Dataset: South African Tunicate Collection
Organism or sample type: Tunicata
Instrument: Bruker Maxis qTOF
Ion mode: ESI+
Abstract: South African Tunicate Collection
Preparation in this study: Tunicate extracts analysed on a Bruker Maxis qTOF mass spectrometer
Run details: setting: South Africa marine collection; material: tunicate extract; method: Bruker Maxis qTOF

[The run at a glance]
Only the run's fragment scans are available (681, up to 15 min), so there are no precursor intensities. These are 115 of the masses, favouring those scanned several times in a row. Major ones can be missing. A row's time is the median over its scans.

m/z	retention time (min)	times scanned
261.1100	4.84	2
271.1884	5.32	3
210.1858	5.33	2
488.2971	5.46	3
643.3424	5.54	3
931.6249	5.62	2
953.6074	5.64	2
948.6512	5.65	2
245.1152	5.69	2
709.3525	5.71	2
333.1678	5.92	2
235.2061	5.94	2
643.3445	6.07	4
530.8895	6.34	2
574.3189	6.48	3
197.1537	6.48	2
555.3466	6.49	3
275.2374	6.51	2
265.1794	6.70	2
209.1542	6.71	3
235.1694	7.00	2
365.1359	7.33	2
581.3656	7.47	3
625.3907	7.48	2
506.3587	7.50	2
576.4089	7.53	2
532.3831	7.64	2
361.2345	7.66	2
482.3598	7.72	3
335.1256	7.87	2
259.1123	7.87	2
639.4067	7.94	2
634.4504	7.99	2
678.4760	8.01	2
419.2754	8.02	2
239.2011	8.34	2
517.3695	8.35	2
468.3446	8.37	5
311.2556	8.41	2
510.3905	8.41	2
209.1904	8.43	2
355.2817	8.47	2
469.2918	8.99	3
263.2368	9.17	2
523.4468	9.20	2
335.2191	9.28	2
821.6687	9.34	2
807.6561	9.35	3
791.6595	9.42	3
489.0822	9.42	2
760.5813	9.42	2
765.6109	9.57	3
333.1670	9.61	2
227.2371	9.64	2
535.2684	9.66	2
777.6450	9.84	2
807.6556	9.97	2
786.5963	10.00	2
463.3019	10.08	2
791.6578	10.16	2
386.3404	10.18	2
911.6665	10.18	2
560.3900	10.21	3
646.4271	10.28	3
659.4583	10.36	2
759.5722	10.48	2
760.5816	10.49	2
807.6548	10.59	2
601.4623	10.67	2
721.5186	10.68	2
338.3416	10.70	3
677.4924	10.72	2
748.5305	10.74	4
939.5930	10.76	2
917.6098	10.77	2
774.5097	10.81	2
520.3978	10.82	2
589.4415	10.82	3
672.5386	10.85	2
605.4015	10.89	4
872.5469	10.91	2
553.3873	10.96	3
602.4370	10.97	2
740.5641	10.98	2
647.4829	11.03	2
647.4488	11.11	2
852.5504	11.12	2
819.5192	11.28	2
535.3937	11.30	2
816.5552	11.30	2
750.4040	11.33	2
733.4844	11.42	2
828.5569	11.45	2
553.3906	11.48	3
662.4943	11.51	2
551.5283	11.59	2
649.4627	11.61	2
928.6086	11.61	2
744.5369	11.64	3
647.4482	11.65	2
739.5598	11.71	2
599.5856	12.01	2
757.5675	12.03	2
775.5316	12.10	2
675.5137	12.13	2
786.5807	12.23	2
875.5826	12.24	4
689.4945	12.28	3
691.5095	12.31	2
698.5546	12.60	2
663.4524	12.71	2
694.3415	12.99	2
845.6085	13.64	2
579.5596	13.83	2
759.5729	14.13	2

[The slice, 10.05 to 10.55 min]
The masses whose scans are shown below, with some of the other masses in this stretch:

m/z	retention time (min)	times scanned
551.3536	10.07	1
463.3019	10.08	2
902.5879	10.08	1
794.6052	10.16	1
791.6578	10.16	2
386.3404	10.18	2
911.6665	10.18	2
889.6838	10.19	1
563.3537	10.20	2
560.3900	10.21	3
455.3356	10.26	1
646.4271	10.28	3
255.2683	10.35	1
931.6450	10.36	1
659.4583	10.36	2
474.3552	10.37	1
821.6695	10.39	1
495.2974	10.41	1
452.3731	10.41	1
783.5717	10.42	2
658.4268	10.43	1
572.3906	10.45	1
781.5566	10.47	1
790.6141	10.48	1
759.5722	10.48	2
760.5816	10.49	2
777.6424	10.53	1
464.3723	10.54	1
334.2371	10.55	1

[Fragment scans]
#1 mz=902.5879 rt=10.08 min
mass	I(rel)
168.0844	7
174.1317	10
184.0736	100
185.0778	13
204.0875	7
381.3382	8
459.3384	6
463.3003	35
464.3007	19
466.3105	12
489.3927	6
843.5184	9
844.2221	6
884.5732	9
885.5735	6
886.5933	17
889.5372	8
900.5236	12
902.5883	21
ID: Best ion formula, uncertain: C49H86NNaO10P+. This ion alone may not settle the call.
Annotated peaks:
204.0875: C8H14NO5+
381.3382: C24H45O3+
843.5184: C46H77NaO10P+ loss of C3H9N
884.5732: C49H84NNaO9P+ loss of H2O
902.5883: C49H86NNaO10P+ (precursor)

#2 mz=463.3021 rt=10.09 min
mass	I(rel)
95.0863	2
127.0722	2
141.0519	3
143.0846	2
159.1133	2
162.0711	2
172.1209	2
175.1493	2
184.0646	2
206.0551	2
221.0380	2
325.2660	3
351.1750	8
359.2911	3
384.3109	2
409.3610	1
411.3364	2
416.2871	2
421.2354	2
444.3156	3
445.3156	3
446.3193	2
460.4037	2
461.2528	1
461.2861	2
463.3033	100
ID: Best ion formula, uncertain: C25H44NaO6+.

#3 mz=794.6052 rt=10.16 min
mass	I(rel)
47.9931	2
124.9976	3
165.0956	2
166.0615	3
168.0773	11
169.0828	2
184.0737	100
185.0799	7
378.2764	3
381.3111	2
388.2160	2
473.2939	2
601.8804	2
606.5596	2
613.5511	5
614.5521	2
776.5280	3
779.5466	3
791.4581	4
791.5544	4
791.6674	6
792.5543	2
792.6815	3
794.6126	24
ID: Lipid: PC O-38:5 (C46H84NO7P, [M+H]+).
Annotated peaks:
184.0737: C5H15NO4P+
794.6126: C46H85NO7P+ (precursor)

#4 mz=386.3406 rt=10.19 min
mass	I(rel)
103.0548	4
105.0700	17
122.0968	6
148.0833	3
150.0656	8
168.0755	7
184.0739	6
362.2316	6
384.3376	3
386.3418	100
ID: Fragments with one fitting formula: 122.0968 C8H12N+, 105.0700 C8H9+, 103.0548 C8H7+. Formula: undetermined. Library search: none.

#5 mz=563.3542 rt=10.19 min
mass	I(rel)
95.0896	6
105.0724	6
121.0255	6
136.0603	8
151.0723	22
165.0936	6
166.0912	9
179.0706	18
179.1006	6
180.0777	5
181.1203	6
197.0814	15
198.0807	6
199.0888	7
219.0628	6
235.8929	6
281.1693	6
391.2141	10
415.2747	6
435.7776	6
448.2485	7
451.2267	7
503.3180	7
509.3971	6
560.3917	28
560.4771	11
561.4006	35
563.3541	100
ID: Best ion formula, uncertain: C30H52NaO8+. A better scan would help confirm this.

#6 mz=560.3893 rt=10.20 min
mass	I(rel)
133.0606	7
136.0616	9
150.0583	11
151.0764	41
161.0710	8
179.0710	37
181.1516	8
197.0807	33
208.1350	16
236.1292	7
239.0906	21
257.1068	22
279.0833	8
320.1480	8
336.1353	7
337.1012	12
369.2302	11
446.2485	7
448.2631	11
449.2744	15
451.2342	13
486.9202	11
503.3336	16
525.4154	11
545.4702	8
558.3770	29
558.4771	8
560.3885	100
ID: Best ion formula, uncertain: C31H55NNaO6+.
Annotated peaks:
136.0616: C4H10NO4+
151.0764: C9H11O2+
179.0710: C10H11O3+
197.0807: C10H13O4+
208.1350: C12H18NO2+
236.1292: C13H18NO3+
320.1480: C15H23NNaO5+
369.2302: C20H33O6+
446.2485: C23H37NNaO6+
503.3336: C28H48NaO6+ loss of C3H7N
560.3885: C31H55NNaO6+ (precursor)

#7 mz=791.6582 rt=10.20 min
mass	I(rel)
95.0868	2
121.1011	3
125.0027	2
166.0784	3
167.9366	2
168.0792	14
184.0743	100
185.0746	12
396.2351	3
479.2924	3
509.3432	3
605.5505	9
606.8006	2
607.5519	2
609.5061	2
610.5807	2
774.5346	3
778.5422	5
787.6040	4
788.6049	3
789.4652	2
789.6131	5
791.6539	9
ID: Best ion formula, uncertain: C44H92N2O7P+. A better scan would help confirm this.
Annotated peaks:
168.0792: C5H15NO3P+
184.0743: C5H15NO4P+

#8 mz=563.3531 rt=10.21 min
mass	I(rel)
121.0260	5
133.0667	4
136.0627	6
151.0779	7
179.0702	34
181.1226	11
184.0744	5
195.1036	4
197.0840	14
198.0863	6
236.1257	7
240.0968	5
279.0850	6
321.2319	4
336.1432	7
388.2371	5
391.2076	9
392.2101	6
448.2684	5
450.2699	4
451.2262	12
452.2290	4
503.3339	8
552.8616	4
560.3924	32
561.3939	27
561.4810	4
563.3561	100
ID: Best ion formula, uncertain: C30H52NaO8+.

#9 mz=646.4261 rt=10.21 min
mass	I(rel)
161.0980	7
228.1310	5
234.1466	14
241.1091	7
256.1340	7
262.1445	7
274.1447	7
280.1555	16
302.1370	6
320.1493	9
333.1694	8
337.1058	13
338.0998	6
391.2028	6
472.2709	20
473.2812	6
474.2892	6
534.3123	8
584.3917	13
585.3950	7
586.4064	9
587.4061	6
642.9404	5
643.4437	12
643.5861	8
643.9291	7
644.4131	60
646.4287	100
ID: Best ion formula, uncertain: C35H61NNaO8+. A better scan would help confirm this.
Annotated peaks:
234.1466: C12H21NNaO2+
241.1091: C12H17O5+
256.1340: C16H18NO2+
262.1445: C15H20NO3+
274.1447: C16H20NO3+
280.1555: C15H22NO4+
472.2709: C25H39NNaO6+
586.4064: C33H57NNaO6+ loss of C2H4O2
646.4287: C35H61NNaO8+ (precursor)

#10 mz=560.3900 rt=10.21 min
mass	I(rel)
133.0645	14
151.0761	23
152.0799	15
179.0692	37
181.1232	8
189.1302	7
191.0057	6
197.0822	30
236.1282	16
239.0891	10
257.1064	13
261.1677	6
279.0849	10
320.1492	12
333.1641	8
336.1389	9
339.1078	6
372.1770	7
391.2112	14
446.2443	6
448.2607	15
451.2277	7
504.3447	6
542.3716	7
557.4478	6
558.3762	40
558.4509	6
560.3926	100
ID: Best ion formula, uncertain: C31H55NNaO6+.
Annotated peaks:
133.0645: C9H9O+
151.0761: C9H11O2+
181.1232: C11H17O2+
197.0822: C10H13O4+
236.1282: C13H18NO3+
239.0891: C10H16NaO5+
320.1492: C15H23NNaO5+
391.2112: C20H32NaO6+
560.3926: C31H55NNaO6+ (precursor)

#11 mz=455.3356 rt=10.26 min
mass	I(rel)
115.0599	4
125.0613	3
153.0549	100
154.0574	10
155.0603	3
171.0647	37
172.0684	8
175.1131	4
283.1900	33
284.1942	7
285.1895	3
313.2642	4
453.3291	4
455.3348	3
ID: C26H47O6+; most likely C26H46O6 as [M+H]+. No structure assigned. This ion alone may not settle the call.
Annotated peaks:
153.0549: C8H9O3+
171.0647: C8H11O4+
175.1131: C12H15O+
283.1900: C16H27O4+

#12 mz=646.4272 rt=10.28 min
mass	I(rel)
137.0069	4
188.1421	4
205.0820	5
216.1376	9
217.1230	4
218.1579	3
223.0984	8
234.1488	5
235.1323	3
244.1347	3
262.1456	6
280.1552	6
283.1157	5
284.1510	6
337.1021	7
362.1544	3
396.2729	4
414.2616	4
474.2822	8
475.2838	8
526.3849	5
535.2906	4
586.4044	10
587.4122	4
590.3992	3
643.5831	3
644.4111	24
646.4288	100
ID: Best ion formula, uncertain: C35H61NNaO8+. A better scan would help confirm this.
Annotated peaks:
188.1421: C11H19NNa+
217.1230: C14H17O2+
223.0984: C12H15O4+
244.1347: C15H18NO2+
262.1456: C15H20NO3+
280.1552: C15H22NO4+
283.1157: C12H20NaO6+
284.1510: C14H22NO5+
414.2616: C23H37NNaO4+
474.2822: C25H41NNaO6+
586.4044: C33H57NNaO6+ loss of C2H4O2
590.3992: C32H57NNaO7+ loss of C3H4O
646.4288: C35H61NNaO8+ (precursor)

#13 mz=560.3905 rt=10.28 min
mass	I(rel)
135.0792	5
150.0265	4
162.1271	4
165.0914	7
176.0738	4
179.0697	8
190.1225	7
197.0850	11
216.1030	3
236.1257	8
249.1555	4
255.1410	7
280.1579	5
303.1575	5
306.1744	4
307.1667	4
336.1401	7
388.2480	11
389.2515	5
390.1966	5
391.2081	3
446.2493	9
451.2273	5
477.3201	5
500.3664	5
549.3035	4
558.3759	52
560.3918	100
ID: C31H55NNaO6+; most likely C31H55NO6 as [M+Na]+. No structure assigned. A better scan would help confirm this.
Annotated peaks:
135.0792: C7H12NaO+
162.1271: C11H16N+
165.0914: C10H13O2+
179.0697: C10H11O3+
190.1225: C12H16NO+
216.1030: C13H14NO2+
236.1257: C11H19NNaO3+
336.1401: C15H23NNaO6+
388.2480: C21H35NNaO4+
391.2081: C20H32NaO6+
446.2493: C23H37NNaO6+
560.3918: C31H55NNaO6+ (precursor)

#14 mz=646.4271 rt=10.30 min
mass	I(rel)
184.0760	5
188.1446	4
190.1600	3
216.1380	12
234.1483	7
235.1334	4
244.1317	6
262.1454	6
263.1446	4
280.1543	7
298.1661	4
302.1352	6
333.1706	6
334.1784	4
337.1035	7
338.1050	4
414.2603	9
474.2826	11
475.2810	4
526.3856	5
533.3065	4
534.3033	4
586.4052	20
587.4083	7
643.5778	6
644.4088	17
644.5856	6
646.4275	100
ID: Best ion formula, uncertain: C35H61NNaO8+. A better scan would help confirm this.
Annotated peaks:
184.0760: C12H10NO+
188.1446: C13H18N+
190.1600: C13H20N+
235.1334: C14H19O3+
262.1454: C15H20NO3+
263.1446: C19H19O+
298.1661: C15H24NO5+
302.1352: C15H21NNaO4+
414.2603: C23H37NNaO4+
474.2826: C25H41NNaO6+
526.3856: C31H53NNaO4+
533.3065: C28H46NaO8+
534.3033: C27H45NNaO8+
586.4052: C33H57NNaO6+ loss of C2H4O2
646.4275: C35H61NNaO8+ (precursor)

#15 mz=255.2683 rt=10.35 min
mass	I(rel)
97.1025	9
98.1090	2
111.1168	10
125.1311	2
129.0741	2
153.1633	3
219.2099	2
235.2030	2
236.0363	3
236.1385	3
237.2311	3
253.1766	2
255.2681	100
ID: Best ion formula, uncertain: C17H35O+.
Annotated peaks:
97.1025: C7H13+
111.1168: C8H15+
153.1633: C11H21+
255.2681: C17H35O+ (precursor)
Candidates for C17H34O [M+H]+, with the chance of each:
heptadec-16-en-7-ol, C=CCCCCCCCCC(O)CCCCCC 0.14
something else 0.86

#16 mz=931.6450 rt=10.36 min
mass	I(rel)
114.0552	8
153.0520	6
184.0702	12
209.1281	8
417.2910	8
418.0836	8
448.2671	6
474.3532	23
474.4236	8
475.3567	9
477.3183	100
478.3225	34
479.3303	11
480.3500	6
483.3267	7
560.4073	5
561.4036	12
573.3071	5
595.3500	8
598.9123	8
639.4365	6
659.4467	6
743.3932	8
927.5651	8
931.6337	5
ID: C52H92NaO12+; most likely C26H46O6 as [2M+Na]+. No structure assigned. This ion alone may not settle the call.
Annotated peaks:
153.0520: C6H10NaO3+
561.4036: C30H57O9+
573.3071: C30H46NaO9+
639.4365: C32H63O12+
659.4467: C37H64NaO8+

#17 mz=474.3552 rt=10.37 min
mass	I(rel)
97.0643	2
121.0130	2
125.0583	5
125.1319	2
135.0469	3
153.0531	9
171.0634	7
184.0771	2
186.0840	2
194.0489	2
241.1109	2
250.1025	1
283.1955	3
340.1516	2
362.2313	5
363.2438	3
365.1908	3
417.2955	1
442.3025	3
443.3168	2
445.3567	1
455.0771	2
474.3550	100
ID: Best ion formula, uncertain: C29H48NO4+. A better scan would help confirm this.

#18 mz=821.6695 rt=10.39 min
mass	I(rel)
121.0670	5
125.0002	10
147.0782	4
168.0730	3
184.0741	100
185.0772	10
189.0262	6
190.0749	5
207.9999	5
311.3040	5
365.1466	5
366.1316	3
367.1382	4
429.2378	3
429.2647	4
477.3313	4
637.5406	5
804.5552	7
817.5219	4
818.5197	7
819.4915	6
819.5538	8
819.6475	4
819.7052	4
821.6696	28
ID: Best ion formula, uncertain: C45H94N2O8P+.
Annotated peaks:
125.0002: C2H6O4P+
184.0741: C5H15NO4P+
189.0262: C2H10N2O6P+
207.9999: C5H7NO6P+
311.3040: C19H39N2O+
821.6696: C45H94N2O8P+ (precursor)

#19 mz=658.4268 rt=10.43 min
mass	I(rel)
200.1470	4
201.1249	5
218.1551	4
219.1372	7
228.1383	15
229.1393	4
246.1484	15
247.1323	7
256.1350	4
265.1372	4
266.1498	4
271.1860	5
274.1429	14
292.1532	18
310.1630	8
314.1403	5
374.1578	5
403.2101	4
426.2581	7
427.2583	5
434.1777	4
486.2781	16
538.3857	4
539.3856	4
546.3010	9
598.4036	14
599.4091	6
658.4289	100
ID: Mass differences fit C2H4O2 to 598.4036. Formula: undetermined. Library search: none.

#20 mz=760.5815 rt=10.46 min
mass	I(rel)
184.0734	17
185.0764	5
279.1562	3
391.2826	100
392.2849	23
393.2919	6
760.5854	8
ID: Best ion formula, uncertain: C44H80NaO8+. The selected precursor is its M+1 isotope peak.

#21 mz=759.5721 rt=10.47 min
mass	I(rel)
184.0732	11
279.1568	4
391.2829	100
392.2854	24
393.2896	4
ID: Best ion formula, uncertain: C44H80NaO8+.

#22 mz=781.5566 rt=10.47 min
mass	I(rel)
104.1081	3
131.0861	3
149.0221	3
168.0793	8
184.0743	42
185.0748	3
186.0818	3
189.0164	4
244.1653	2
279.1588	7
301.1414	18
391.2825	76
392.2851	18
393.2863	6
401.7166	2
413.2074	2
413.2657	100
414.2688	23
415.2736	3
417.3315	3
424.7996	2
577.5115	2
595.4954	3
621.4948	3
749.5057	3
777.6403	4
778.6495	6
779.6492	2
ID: The ion is C44H79NO8P+. Likely class: Glycerophospholipids. The selected precursor is its M+1 isotope peak.

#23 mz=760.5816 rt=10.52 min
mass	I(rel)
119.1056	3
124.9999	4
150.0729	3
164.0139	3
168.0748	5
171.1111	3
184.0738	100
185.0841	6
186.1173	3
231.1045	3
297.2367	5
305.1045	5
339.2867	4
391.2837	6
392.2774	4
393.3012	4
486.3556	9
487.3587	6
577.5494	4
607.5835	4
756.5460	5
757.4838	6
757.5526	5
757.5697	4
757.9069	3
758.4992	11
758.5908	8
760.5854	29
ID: PC 34:1, C42H82NO8P, [M+H]+; phosphatidylcholine by its class-specific fragments.
Annotated peaks:
124.9999: C2H6O4P+
184.0738: C5H15NO4P+
391.2837: C24H39O4+
393.3012: C24H41O4+
486.3556: C23H53NO7P+
487.3587: C27H52O5P+
760.5854: C42H83NO8P+ (precursor)

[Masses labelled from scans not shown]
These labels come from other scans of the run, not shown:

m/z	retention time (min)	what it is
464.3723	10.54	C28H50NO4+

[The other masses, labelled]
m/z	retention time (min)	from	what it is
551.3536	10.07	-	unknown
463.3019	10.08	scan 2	tentatively C25H44NaO6+
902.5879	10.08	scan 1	tentatively C49H86NNaO10P+
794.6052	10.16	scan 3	PC O-38:5, C46H84NO7P [M+H]+
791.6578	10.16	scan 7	tentatively C44H92N2O7P+
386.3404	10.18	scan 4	unknown
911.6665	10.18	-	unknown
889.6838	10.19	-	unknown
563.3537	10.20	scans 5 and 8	tentatively C30H52NaO8+
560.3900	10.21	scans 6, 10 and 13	probably C31H55NO6 [M+Na]+
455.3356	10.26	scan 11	probably C26H46O6 [M+H]+
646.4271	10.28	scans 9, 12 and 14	tentatively C35H61NNaO8+
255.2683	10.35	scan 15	tentatively C17H35O+
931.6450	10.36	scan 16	probably C26H46O6 [2M+Na]+
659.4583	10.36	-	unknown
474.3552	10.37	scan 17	tentatively C29H48NO4+
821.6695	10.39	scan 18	tentatively C45H94N2O8P+
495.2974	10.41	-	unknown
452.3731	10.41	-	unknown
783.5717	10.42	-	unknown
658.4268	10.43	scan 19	unknown
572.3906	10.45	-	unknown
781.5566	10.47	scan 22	perhaps an isotope peak of C44H79NO8P+
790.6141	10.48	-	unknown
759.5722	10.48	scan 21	tentatively C44H80NaO8+
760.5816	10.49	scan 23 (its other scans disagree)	PC 34:1, C42H82NO8P [M+H]+
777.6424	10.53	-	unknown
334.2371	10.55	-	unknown